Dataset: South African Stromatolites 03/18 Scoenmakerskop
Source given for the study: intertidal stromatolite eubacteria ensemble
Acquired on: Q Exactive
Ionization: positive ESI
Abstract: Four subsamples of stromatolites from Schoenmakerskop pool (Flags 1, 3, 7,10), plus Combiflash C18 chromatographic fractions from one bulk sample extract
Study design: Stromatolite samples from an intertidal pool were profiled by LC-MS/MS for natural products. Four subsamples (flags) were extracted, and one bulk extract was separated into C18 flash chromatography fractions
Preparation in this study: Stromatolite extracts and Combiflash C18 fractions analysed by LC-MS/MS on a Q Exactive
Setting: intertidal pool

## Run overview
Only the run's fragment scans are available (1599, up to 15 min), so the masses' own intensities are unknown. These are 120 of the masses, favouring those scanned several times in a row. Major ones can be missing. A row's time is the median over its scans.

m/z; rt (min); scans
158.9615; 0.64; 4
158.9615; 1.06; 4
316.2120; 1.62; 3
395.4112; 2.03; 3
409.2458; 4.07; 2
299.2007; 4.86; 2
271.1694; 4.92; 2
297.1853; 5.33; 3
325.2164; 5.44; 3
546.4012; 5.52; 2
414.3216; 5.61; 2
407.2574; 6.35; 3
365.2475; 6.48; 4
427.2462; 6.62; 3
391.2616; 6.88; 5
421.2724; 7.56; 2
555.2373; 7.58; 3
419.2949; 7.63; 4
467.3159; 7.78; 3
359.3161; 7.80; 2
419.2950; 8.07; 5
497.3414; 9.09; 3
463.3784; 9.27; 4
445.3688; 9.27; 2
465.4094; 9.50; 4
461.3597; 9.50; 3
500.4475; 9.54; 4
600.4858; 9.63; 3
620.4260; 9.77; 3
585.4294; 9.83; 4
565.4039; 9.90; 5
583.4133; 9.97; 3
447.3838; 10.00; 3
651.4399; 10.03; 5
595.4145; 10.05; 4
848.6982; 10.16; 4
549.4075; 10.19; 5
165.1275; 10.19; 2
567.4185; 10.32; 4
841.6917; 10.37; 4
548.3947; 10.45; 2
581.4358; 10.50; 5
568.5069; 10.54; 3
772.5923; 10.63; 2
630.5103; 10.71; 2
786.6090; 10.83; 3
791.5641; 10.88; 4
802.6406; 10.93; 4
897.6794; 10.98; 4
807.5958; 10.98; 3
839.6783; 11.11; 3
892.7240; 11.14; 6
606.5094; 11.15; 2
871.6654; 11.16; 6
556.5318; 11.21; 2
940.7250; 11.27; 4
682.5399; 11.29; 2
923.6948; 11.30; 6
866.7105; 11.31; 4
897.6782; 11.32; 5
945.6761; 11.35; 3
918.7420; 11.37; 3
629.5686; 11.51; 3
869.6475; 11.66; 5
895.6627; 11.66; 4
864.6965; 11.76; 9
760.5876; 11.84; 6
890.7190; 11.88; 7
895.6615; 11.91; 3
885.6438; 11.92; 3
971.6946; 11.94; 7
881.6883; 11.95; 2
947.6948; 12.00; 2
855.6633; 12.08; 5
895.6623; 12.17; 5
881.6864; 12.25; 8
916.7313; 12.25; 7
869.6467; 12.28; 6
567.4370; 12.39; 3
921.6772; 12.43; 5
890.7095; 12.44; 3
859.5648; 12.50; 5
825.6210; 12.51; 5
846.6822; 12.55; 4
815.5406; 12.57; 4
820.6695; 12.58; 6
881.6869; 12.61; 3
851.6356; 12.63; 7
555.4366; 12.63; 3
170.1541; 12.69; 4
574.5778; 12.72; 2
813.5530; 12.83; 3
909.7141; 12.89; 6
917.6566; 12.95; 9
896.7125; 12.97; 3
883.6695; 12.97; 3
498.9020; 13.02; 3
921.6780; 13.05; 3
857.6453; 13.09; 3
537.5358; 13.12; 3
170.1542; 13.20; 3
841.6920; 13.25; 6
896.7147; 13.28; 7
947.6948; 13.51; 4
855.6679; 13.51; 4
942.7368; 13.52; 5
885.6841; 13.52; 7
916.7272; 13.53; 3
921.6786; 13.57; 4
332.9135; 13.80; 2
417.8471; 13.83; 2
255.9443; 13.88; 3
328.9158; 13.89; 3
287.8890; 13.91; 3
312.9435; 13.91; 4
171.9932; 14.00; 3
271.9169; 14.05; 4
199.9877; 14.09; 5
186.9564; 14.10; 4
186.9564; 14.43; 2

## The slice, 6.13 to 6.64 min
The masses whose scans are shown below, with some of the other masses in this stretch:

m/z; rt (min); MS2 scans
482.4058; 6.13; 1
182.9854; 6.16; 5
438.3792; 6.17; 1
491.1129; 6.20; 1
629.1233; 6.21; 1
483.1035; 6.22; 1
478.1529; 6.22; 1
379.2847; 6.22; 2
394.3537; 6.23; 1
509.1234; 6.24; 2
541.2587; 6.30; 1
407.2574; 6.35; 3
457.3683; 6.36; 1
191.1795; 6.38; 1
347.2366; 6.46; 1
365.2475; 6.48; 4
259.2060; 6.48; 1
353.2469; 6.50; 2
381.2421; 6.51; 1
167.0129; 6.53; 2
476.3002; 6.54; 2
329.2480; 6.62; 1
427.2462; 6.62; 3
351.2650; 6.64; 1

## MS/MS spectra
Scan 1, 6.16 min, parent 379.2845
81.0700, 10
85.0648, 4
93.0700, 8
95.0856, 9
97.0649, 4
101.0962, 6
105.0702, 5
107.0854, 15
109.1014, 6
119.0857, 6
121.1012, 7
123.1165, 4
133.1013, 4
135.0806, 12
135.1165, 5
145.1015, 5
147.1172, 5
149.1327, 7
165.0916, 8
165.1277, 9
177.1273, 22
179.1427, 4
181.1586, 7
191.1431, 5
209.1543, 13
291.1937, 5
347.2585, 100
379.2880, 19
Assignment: Composition C23H39O4+; not identified further. Estimated probability 0.99.
Fragment ions: 81.0700 C6H9+ | 93.0700 C7H9+ | 95.0856 C7H11+ | 101.0962 C6H13O+ | 105.0702 C8H9+ | 107.0854 C8H11+ | 109.1014 C8H13+ | 119.0857 C9H11+ | 123.1165 C9H15+ | 133.1013 C10H13+ | 135.0806 C9H11O+ | 135.1165 C10H15+ | 145.1015 C11H13+ | 147.1172 C11H15+ | 149.1327 C11H17+ | 165.0916 C10H13O2+ | 165.1277 C11H17O+ | 177.1273 C12H17O+ | 179.1427 C12H19O+ | 181.1586 C12H21O+ loss of C11H18O3 | 191.1431 C13H19O+ loss of C10H20O3 | 209.1543 C13H21O2+ loss of C10H18O2 | 347.2585 C22H35O3+ loss of CH4O | 379.2880 C23H39O4+ (precursor)

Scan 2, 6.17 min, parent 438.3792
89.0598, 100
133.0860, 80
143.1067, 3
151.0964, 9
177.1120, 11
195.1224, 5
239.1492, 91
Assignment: Ion C23H52NO6+, likely [M+NH4]+ of C23H48O6; structure open. Estimated probability 0.89.
Candidates for C23H48O6 [M+NH4]+, with the chance of each: 0.20 2-[2-[2-[2-(2-tridecoxyethoxy)ethoxy]ethoxy]ethoxy]ethanol, CCCCCCCCCCCCCOCCOCCOCCOCCOCCO | 0.11 CCCCCCCCCCCC(C)OCCOCCOCCOCCOCCO (in silico) | 0.69 none of these
Fragment ions: 151.0964 C6H15O4+ | 195.1224 C8H19O5+ | 239.1492 C10H23O6+ loss of C13H29N

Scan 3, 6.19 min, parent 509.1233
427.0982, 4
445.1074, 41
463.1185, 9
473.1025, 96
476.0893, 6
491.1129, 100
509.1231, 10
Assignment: Composition C30H21O8+; not identified further. Estimated probability 0.99.
Fragment ions: 445.1074 C29H17O5+ loss of CH2O2 + H2O | 463.1185 C29H19O6+ loss of CH2O2 | 473.1025 C30H17O6+ loss of 2 H2O | 491.1129 C30H19O7+ loss of H2O | 509.1231 C30H21O8+ (precursor)

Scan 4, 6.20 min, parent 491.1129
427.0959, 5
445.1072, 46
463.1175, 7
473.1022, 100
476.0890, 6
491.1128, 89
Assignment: Ion C30H19O7+, likely [M+H]+ of C30H18O7; structure open. Estimated probability 0.84.
Fragment ions: 427.0959 C29H15O4+ loss of CH2O2 + H2O | 445.1072 C29H17O5+ loss of CH2O2 | 463.1175 C29H19O6+ loss of CO | 473.1022 C30H17O6+ loss of H2O | 491.1128 C30H19O7+ (precursor)

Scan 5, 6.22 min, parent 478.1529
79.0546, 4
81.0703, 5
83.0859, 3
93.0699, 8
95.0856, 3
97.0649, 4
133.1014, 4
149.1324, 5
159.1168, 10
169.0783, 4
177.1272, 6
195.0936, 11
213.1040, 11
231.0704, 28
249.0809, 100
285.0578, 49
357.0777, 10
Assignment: By mass alone: 159.1168 C12H15+, 93.0699 C7H9+.

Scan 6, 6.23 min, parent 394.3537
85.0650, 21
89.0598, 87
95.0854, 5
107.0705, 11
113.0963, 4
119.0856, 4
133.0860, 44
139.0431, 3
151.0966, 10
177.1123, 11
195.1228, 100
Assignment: Ion C21H48NO5+, likely [M+NH4]+ of C21H44O5; structure open. Estimated probability 0.97. Likely class: Organooxygen compounds.
Candidates for C21H44O5 [M+NH4]+, with the chance of each: 0.13 2-[2-[2-(2-tridecoxyethoxy)ethoxy]ethoxy]ethanol, CCCCCCCCCCCCCOCCOCCOCCOCCO | 0.06 2-[2-[2-(2-tridecan-7-yloxyethoxy)ethoxy]ethoxy]ethanol, CCCCCCC(CCCCCC)OCCOCCOCCOCCO | 0.04 CCCCCCCCCCCC(C)OCCOCCOCCOCCO (in silico) | 0.77 none of these
Fragment ions: 85.0650 C5H9O+ | 95.0854 C7H11+ | 107.0705 C4H11O3+ | 119.0856 C9H11+ | 151.0966 C6H15O4+ | 195.1228 C8H19O5+ loss of C13H29N

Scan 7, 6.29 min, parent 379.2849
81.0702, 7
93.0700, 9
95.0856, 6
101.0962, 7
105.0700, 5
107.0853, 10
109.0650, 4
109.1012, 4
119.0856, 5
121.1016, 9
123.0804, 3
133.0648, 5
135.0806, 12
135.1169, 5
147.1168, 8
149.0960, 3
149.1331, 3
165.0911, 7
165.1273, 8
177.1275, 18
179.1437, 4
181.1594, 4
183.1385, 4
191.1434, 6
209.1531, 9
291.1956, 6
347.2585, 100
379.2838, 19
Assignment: Composition C23H39O4+; not identified further. Estimated probability 0.99.
Fragment ions: 81.0702 C6H9+ | 93.0700 C7H9+ | 95.0856 C7H11+ | 101.0962 C6H13O+ | 105.0700 C8H9+ | 107.0853 C8H11+ | 109.1012 C8H13+ | 119.0856 C9H11+ | 133.0648 C9H9O+ | 135.0806 C9H11O+ | 135.1169 C10H15+ | 147.1168 C11H15+ | 165.0911 C10H13O2+ | 165.1273 C11H17O+ | 177.1275 C12H17O+ | 181.1594 C12H21O+ loss of C11H18O3 | 191.1434 C13H19O+ loss of C10H20O3 | 209.1531 C13H21O2+ loss of C10H18O2 | 291.1956 C18H27O3+ loss of C5H12O | 347.2585 C22H35O3+ loss of CH4O | 379.2838 C23H39O4+ (precursor)

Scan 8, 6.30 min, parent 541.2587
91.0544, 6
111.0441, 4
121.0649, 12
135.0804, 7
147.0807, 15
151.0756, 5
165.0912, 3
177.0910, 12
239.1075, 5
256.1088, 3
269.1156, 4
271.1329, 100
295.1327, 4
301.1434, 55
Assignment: Best ion formula, uncertain: C34H37O6+. Estimated probability 0.57.
Fragment ions: 91.0544 C7H7+ | 111.0441 C6H7O2+ | 121.0649 C8H9O+ | 135.0804 C9H11O+ | 147.0807 C10H11O+ | 151.0756 C9H11O2+ | 177.0910 C11H13O2+ | 239.1075 C16H15O2+ | 271.1329 C17H19O3+ | 295.1327 C19H19O3+ | 301.1434 C18H21O4+

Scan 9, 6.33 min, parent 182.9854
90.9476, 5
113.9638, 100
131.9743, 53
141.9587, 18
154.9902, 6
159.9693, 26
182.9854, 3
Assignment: Likely inorganic or metal-containing ion. Estimated probability 0.80.

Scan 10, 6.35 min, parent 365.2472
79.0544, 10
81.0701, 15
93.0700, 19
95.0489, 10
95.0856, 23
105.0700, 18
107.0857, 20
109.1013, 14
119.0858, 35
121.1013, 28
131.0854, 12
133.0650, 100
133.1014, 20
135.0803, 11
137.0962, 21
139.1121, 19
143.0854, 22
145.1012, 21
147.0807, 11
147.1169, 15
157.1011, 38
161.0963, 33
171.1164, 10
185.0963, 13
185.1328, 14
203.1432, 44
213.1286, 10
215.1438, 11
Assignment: Ion C25H33O2+, likely [M+H]+ of C25H32O2; structure open. Estimated probability 0.98. Likely class: Prenol lipids.
Candidates for C25H32O2 [M+H]+, with the chance of each: 0.09 CC(C=O)=CC=CC=C(C)C=CC=C(C)C=CC1=C(C)C(=O)CCC1(C)C (in silico) | 0.04 CC(C=CC1=C(O)CCCC1(C)C)=CC=CC(C)=Cc1ccc(O)c(C)c1 | 0.87 none of these
Fragment ions: 79.0544 C6H7+ | 81.0701 C6H9+ | 93.0700 C7H9+ | 95.0489 C6H7O+ | 95.0856 C7H11+ | 105.0700 C8H9+ | 107.0857 C8H11+ | 109.1013 C8H13+ | 119.0858 C9H11+ | 131.0854 C10H11+ | 133.0650 C9H9O+ | 133.1014 C10H13+ | 135.0803 C9H11O+ | 137.0962 C9H13O+ | 139.1121 C9H15O+ | 143.0854 C11H11+ | 145.1012 C11H13+ | 147.0807 C10H11O+ | 147.1169 C11H15+ | 157.1011 C12H13+ | 161.0963 C11H13O+ | 171.1164 C13H15+ loss of C12H18O2 | 185.0963 C13H13O+ loss of C12H20O | 185.1328 C14H17+ loss of C11H16O2 | 203.1432 C14H19O+ loss of C11H14O | 215.1438 C15H19O+ loss of C10H14O

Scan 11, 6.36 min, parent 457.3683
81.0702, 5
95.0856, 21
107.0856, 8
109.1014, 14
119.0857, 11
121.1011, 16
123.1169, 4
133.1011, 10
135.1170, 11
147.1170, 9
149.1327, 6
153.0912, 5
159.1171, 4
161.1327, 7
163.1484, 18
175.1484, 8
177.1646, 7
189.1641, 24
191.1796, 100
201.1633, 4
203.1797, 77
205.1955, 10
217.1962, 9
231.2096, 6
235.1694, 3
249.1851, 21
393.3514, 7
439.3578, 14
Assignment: [M+H]+ of C30H48O3; a weak lead is Oleanolic acid, CC1(C)CCC2(C(=O)O)CCC3(C)C(=CCC4C5(C)CCC(O)C(C)(C)C5CCC43C)C2C1 or something close to it. Estimated probability 0.68. Likely class: Prenol lipids.
Candidates for C30H48O3 [M+H]+, with the chance of each: 0.21 Oleanolic acid, CC1(C)CCC2(C(=O)O)CCC3(C)C(=CCC4C5(C)CCC(O)C(C)(C)C5CCC43C)C2C1 | 0.12 Ursolic acid, CC1CCC2(C(=O)O)CCC3(C)C(=CCC4C5(C)CCC(O)C(C)(C)C5CCC43C)C2C1C | 0.07 Katonic acid, CC1(C(=O)O)CCC2(C)CCC3(C)C(=CCC4C5(C)CCC(O)C(C)(C)C5CCC43C)C2C1 | 0.05 Ursolic acid (Malol), CC1CC(C(=O)O)C2CCC3(C)C(=CCC4C5(C)CCC(O)C(C)(C)C5CCC43C)C2C1C | 0.05 Oleanolic Acid (Caryophyllin), CC1(C)CC(C(=O)O)C2CCC3(C)C(=CCC4C5(C)CCC(O)C(C)(C)C5CCC43C)C2C1 | 0.50 none of these
Fragment ions: 81.0702 C6H9+ | 95.0856 C7H11+ | 107.0856 C8H11+ | 109.1014 C8H13+ | 119.0857 C9H11+ | 123.1169 C9H15+ | 133.1011 C10H13+ | 135.1170 C10H15+ | 147.1170 C11H15+ | 149.1327 C11H17+ | 153.0912 C9H13O2+ | 161.1327 C12H17+ | 163.1484 C12H19+ | 175.1484 C13H19+ | 177.1646 C13H21+ | 189.1641 C14H21+ | 191.1796 C14H23+ | 201.1633 C15H21+ | 203.1797 C15H23+ | 205.1955 C15H25+ | 217.1962 C16H25+ | 249.1851 C16H25O2+ | 393.3514 C29H45+ loss of CH2O2 + H2O | 439.3578 C30H47O2+ loss of H2O

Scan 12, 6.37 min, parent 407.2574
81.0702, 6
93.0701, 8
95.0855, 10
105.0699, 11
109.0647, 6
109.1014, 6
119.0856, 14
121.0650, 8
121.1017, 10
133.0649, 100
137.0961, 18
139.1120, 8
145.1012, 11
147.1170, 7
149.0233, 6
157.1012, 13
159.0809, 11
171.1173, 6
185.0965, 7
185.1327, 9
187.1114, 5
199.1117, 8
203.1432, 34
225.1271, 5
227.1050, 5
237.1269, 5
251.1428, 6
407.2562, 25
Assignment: Ion C27H35O3+, likely [M+H]+ of C27H34O3; structure open. Estimated probability 0.74.
Candidates for C27H34O3 [M+H]+, with the chance of each: 0.11 CC(C=CC=C(C)C=CC1=C(C)C(=O)CCC1(C)C)=CC=CC=C(C)C=CC(=O)O (in silico) | 0.89 none of these
Fragment ions: 81.0702 C6H9+ | 93.0701 C7H9+ | 95.0855 C7H11+ | 105.0699 C8H9+ | 109.0647 C7H9O+ | 109.1014 C8H13+ | 119.0856 C9H11+ | 121.0650 C8H9O+ | 133.0649 C9H9O+ | 137.0961 C9H13O+ | 139.1120 C9H15O+ | 145.1012 C11H13+ | 147.1170 C11H15+ | 149.0233 C8H5O3+ | 157.1012 C12H13+ | 159.0809 C11H11O+ | 171.1173 C13H15+ | 185.0965 C13H13O+ | 185.1327 C14H17+ | 187.1114 C13H15O+ | 199.1117 C14H15O+ | 203.1432 C14H19O+ | 225.1271 C16H17O+ loss of C11H18O2 | 237.1269 C17H17O+ loss of C10H18O2 | 251.1428 C18H19O+ loss of C9H16O2 | 407.2562 C27H35O3+ (precursor)

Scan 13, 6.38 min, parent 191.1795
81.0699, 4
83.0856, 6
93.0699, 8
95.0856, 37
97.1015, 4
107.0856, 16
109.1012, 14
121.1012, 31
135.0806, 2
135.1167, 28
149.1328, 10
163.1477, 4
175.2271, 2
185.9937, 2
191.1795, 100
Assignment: Composition C14H23+; not identified further. Estimated probability 1.00.
Fragment ions: 81.0699 C6H9+ loss of C8H14 | 83.0856 C6H11+ loss of C8H12 | 93.0699 C7H9+ loss of C7H14 | 95.0856 C7H11+ loss of C7H12 | 97.1015 C7H13+ loss of C7H10 | 107.0856 C8H11+ loss of C6H12 | 109.1012 C8H13+ loss of C6H10 | 135.1167 C10H15+ loss of C4H8 | 149.1328 C11H17+ loss of C3H6 | 163.1477 C12H19+ loss of C2H4 | 191.1795 C14H23+ (precursor)

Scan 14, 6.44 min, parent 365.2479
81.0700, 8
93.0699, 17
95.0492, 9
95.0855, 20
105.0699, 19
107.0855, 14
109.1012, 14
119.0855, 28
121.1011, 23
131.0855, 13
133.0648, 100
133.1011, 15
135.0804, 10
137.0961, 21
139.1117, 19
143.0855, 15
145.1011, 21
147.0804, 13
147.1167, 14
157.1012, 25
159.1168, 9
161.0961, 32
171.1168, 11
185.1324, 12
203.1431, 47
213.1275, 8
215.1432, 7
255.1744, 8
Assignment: Ion C25H33O2+, likely [M+H]+ of C25H32O2; structure open. Estimated probability 0.99.
Candidates for C25H32O2 [M+H]+, with the chance of each: 0.09 CC(C=O)=CC=CC=C(C)C=CC=C(C)C=CC1=C(C)C(=O)CCC1(C)C (in silico) | 0.04 CC(C=CC1=C(O)CCCC1(C)C)=CC=CC(C)=Cc1ccc(O)c(C)c1 | 0.87 none of these
Fragment ions: 81.0700 C6H9+ | 93.0699 C7H9+ | 95.0492 C6H7O+ | 95.0855 C7H11+ | 105.0699 C8H9+ | 107.0855 C8H11+ | 109.1012 C8H13+ | 119.0855 C9H11+ | 131.0855 C10H11+ | 133.0648 C9H9O+ | 133.1011 C10H13+ | 135.0804 C9H11O+ | 137.0961 C9H13O+ | 139.1117 C9H15O+ | 143.0855 C11H11+ | 145.1011 C11H13+ | 147.0804 C10H11O+ | 147.1167 C11H15+ | 157.1012 C12H13+ | 159.1168 C12H15+ | 161.0961 C11H13O+ | 171.1168 C13H15+ loss of C12H18O2 | 185.1324 C14H17+ loss of C11H16O2 | 203.1431 C14H19O+ loss of C11H14O | 213.1275 C15H17O+ loss of C10H16O | 215.1432 C15H19O+ loss of C10H14O | 255.1744 C18H23O+ loss of C7H10O

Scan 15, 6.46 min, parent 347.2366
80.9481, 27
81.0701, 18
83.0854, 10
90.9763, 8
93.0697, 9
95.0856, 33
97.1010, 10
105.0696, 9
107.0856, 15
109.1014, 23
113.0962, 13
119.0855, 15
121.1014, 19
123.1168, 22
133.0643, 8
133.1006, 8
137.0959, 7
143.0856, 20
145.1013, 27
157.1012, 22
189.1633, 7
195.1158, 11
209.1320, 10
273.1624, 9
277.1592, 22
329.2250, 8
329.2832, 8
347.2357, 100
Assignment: Precursor loses H2O to 329.2250. By mass alone: 157.1012 C12H13+, 145.1013 C11H13+, 143.0856 C11H11+, 137.0959 C9H13O+, 123.1168 C9H15+, 119.0855 C9H11+, 113.0962 C7H13O+, 109.1014 C8H13+, 107.0856 C8H11+, 105.0696 C8H9+, 97.1010 C7H13+, 95.0856 C7H11+, 93.0697 C7H9+, 83.0854 C6H11+, 81.0701 C6H9+.

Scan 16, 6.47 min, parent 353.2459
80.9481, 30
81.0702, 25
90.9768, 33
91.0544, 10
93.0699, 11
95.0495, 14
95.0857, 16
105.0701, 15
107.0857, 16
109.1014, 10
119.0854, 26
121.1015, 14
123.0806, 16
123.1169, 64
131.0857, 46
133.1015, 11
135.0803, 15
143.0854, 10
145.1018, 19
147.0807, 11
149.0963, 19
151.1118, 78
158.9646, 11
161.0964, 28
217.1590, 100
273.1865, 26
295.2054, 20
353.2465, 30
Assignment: Composition C24H33O2+; not identified further. Estimated probability 1.00.
Fragment ions: 81.0702 C6H9+ | 91.0544 C7H7+ | 93.0699 C7H9+ | 95.0495 C6H7O+ | 95.0857 C7H11+ | 105.0701 C8H9+ | 107.0857 C8H11+ | 109.1014 C8H13+ | 119.0854 C9H11+ | 123.0806 C8H11O+ | 123.1169 C9H15+ | 131.0857 C10H11+ | 133.1015 C10H13+ | 135.0803 C9H11O+ | 143.0854 C11H11+ | 145.1018 C11H13+ | 147.0807 C10H11O+ | 149.0963 C10H13O+ | 151.1118 C10H15O+ | 161.0964 C11H13O+ loss of C13H20O | 217.1590 C15H21O+ loss of C9H12O | 295.2054 C21H27O+ loss of C3H6O | 353.2465 C24H33O2+ (precursor)

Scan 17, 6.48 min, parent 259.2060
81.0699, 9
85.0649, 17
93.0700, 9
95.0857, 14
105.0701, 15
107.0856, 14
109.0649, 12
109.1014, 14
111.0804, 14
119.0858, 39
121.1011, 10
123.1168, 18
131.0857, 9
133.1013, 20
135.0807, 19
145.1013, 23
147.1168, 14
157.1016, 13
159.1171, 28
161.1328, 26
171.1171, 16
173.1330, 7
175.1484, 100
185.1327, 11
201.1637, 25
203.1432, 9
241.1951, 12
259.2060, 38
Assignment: Composition C18H27O+; not identified further. Estimated probability 1.00.
Fragment ions: 81.0699 C6H9+ loss of C12H18O | 85.0649 C5H9O+ loss of C13H18 | 93.0700 C7H9+ loss of C11H18O | 95.0857 C7H11+ loss of C11H16O | 105.0701 C8H9+ loss of C10H18O | 107.0856 C8H11+ loss of C10H16O | 109.0649 C7H9O+ loss of C11H18 | 109.1014 C8H13+ loss of C10H14O | 111.0804 C7H11O+ loss of C11H16 | 119.0858 C9H11+ loss of C9H16O | 123.1168 C9H15+ loss of C9H12O | 131.0857 C10H11+ loss of C8H16O | 133.1013 C10H13+ loss of C8H14O | 135.0807 C9H11O+ loss of C9H16 | 145.1013 C11H13+ loss of C7H14O | 147.1168 C11H15+ loss of C7H12O | 157.1016 C12H13+ loss of C6H14O | 159.1171 C12H15+ loss of C6H12O | 161.1328 C12H17+ loss of C6H10O | 171.1171 C13H15+ loss of C5H12O | 173.1330 C13H17+ loss of C5H10O | 175.1484 C13H19+ loss of C5H8O | 185.1327 C14H17+ loss of C4H10O | 201.1637 C15H21+ loss of C3H6O | 203.1432 C14H19O+ loss of C4H8 | 241.1951 C18H25+ loss of H2O | 259.2060 C18H27O+ (precursor)

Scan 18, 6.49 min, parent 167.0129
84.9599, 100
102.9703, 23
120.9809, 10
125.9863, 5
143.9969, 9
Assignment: Likely inorganic or metal-containing ion. Estimated probability 0.80.

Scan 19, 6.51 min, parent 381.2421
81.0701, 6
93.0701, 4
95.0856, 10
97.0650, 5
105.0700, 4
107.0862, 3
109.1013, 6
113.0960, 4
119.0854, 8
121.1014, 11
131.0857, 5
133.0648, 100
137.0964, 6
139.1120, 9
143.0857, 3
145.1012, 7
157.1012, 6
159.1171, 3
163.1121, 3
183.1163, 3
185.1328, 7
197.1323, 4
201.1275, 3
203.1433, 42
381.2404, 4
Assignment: Ion C25H33O3+, likely [M+H]+ of C25H32O3; structure open. Estimated probability 0.76.
Candidates for C25H32O3 [M+H]+, with the chance of each: 0.13 CC(C=CC=C(C)C=CC1=C(C)C(=O)CCC1(C)C)=CC=CC=C(C)C(=O)O (in silico) | 0.07 12'-Apoastaxanthinal, CC(C=O)=CC=CC=C(C)C=CC=C(C)C=CC1=C(C)C(=O)C(O)CC1(C)C | 0.80 none of these
Fragment ions: 81.0701 C6H9+ | 93.0701 C7H9+ | 95.0856 C7H11+ | 97.0650 C6H9O+ | 109.1013 C8H13+ | 119.0854 C9H11+ | 131.0857 C10H11+ | 133.0648 C9H9O+ | 137.0964 C9H13O+ | 139.1120 C9H15O+ | 145.1012 C11H13+ | 157.1012 C12H13+ | 185.1328 C14H17+ loss of C11H16O3 | 197.1323 C15H17+ loss of C10H16O3 | 203.1433 C14H19O+ loss of C11H14O2 | 381.2404 C25H33O3+ (precursor)

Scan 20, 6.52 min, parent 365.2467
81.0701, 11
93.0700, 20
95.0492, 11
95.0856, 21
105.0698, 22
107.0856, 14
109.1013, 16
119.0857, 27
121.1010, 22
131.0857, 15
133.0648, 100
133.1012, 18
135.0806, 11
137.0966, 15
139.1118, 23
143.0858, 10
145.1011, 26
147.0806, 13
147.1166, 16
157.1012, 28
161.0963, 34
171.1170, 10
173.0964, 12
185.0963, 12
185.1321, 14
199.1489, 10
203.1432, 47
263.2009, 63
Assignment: Ion C25H33O2+, likely [M+H]+ of C25H32O2; structure open. Estimated probability 0.98.
Candidates for C25H32O2 [M+H]+, with the chance of each: 0.09 CC(C=O)=CC=CC=C(C)C=CC=C(C)C=CC1=C(C)C(=O)CCC1(C)C (in silico) | 0.04 CC(C=CC1=C(O)CCCC1(C)C)=CC=CC(C)=Cc1ccc(O)c(C)c1 | 0.87 none of these
Fragment ions: 81.0701 C6H9+ | 93.0700 C7H9+ | 95.0492 C6H7O+ | 95.0856 C7H11+ | 105.0698 C8H9+ | 107.0856 C8H11+ | 109.1013 C8H13+ | 119.0857 C9H11+ | 131.0857 C10H11+ | 133.0648 C9H9O+ | 133.1012 C10H13+ | 135.0806 C9H11O+ | 137.0966 C9H13O+ | 139.1118 C9H15O+ | 143.0858 C11H11+ | 145.1011 C11H13+ | 147.0806 C10H11O+ | 147.1166 C11H15+ | 157.1012 C12H13+ | 161.0963 C11H13O+ | 171.1170 C13H15+ loss of C12H18O2 | 173.0964 C12H13O+ loss of C13H20O | 185.0963 C13H13O+ loss of C12H20O | 185.1321 C14H17+ loss of C11H16O2 | 199.1489 C15H19+ loss of C10H14O2 | 203.1432 C14H19O+ loss of C11H14O | 263.2009 C17H27O2+ loss of C8H6

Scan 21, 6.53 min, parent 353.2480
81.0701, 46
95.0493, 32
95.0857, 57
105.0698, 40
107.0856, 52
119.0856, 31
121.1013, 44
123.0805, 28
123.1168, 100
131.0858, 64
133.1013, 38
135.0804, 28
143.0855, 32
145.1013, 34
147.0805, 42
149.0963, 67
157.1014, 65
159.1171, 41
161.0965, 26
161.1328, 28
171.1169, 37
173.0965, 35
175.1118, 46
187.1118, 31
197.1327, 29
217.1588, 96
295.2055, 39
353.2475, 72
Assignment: Composition C24H33O2+; not identified further. Estimated probability 1.00.
Fragment ions: 81.0701 C6H9+ | 95.0493 C6H7O+ | 95.0857 C7H11+ | 105.0698 C8H9+ | 107.0856 C8H11+ | 119.0856 C9H11+ | 123.0805 C8H11O+ | 123.1168 C9H15+ | 131.0858 C10H11+ | 133.1013 C10H13+ | 135.0804 C9H11O+ | 143.0855 C11H11+ | 145.1013 C11H13+ | 147.0805 C10H11O+ | 149.0963 C10H13O+ | 157.1014 C12H13+ loss of C12H20O2 | 159.1171 C12H15+ loss of C12H18O2 | 161.0965 C11H13O+ loss of C13H20O | 161.1328 C12H17+ loss of C12H16O2 | 171.1169 C13H15+ loss of C11H18O2 | 173.0965 C12H13O+ loss of C12H20O | 175.1118 C12H15O+ loss of C12H18O | 187.1118 C13H15O+ loss of C11H18O | 197.1327 C15H17+ loss of C9H16O2 | 217.1588 C15H21O+ loss of C9H12O | 295.2055 C21H27O+ loss of C3H6O | 353.2475 C24H33O2+ (precursor)

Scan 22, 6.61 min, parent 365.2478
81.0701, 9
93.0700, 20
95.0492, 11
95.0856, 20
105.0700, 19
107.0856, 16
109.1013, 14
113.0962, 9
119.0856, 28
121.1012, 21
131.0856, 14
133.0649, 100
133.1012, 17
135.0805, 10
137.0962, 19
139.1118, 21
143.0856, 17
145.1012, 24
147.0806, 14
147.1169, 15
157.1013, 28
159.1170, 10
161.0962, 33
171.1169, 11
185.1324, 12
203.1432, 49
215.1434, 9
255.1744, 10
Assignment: Ion C25H33O2+, likely [M+H]+ of C25H32O2; structure open. Estimated probability 0.99. Likely class: Prenol lipids.
Candidates for C25H32O2 [M+H]+, with the chance of each: 0.09 CC(C=O)=CC=CC=C(C)C=CC=C(C)C=CC1=C(C)C(=O)CCC1(C)C (in silico) | 0.04 CC(C=CC1=C(O)CCCC1(C)C)=CC=CC(C)=Cc1ccc(O)c(C)c1 | 0.87 none of these
Fragment ions: 81.0701 C6H9+ | 93.0700 C7H9+ | 95.0492 C6H7O+ | 95.0856 C7H11+ | 105.0700 C8H9+ | 107.0856 C8H11+ | 109.1013 C8H13+ | 113.0962 C7H13O+ | 119.0856 C9H11+ | 131.0856 C10H11+ | 133.0649 C9H9O+ | 133.1012 C10H13+ | 135.0805 C9H11O+ | 137.0962 C9H13O+ | 139.1118 C9H15O+ | 143.0856 C11H11+ | 145.1012 C11H13+ | 147.0806 C10H11O+ | 147.1169 C11H15+ | 157.1013 C12H13+ | 159.1170 C12H15+ | 161.0962 C11H13O+ | 171.1169 C13H15+ loss of C12H18O2 | 185.1324 C14H17+ loss of C11H16O2 | 203.1432 C14H19O+ loss of C11H14O | 215.1434 C15H19O+ loss of C10H14O | 255.1744 C18H23O+ loss of C7H10O

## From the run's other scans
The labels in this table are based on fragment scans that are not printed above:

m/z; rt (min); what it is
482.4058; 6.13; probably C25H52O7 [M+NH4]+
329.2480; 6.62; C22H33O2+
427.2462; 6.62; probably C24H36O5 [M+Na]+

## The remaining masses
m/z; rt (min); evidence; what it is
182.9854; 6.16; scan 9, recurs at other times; probably an inorganic or metal-containing ion (perhaps background, or a peak's tail)
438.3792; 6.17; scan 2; probably C23H48O6 [M+NH4]+
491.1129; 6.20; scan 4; probably C30H18O7 [M+H]+
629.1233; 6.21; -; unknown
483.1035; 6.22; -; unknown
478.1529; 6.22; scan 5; unknown
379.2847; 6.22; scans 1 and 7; C23H39O4+
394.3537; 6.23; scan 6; probably C21H44O5 [M+NH4]+
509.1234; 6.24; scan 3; C30H21O8+
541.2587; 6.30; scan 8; tentatively C34H37O6+
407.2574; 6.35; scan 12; probably C27H34O3 [M+H]+
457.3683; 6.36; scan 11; tentatively Oleanolic acid or an isomer, C30H48O3 [M+H]+
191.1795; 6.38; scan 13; C14H23+
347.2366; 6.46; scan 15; unknown
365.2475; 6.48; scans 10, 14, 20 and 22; probably C25H32O2 [M+H]+
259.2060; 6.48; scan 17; C18H27O+
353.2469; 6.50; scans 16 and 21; C24H33O2+
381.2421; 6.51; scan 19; probably C25H32O3 [M+H]+
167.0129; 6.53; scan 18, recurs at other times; probably an inorganic or metal-containing ion (perhaps background, or a peak's tail)
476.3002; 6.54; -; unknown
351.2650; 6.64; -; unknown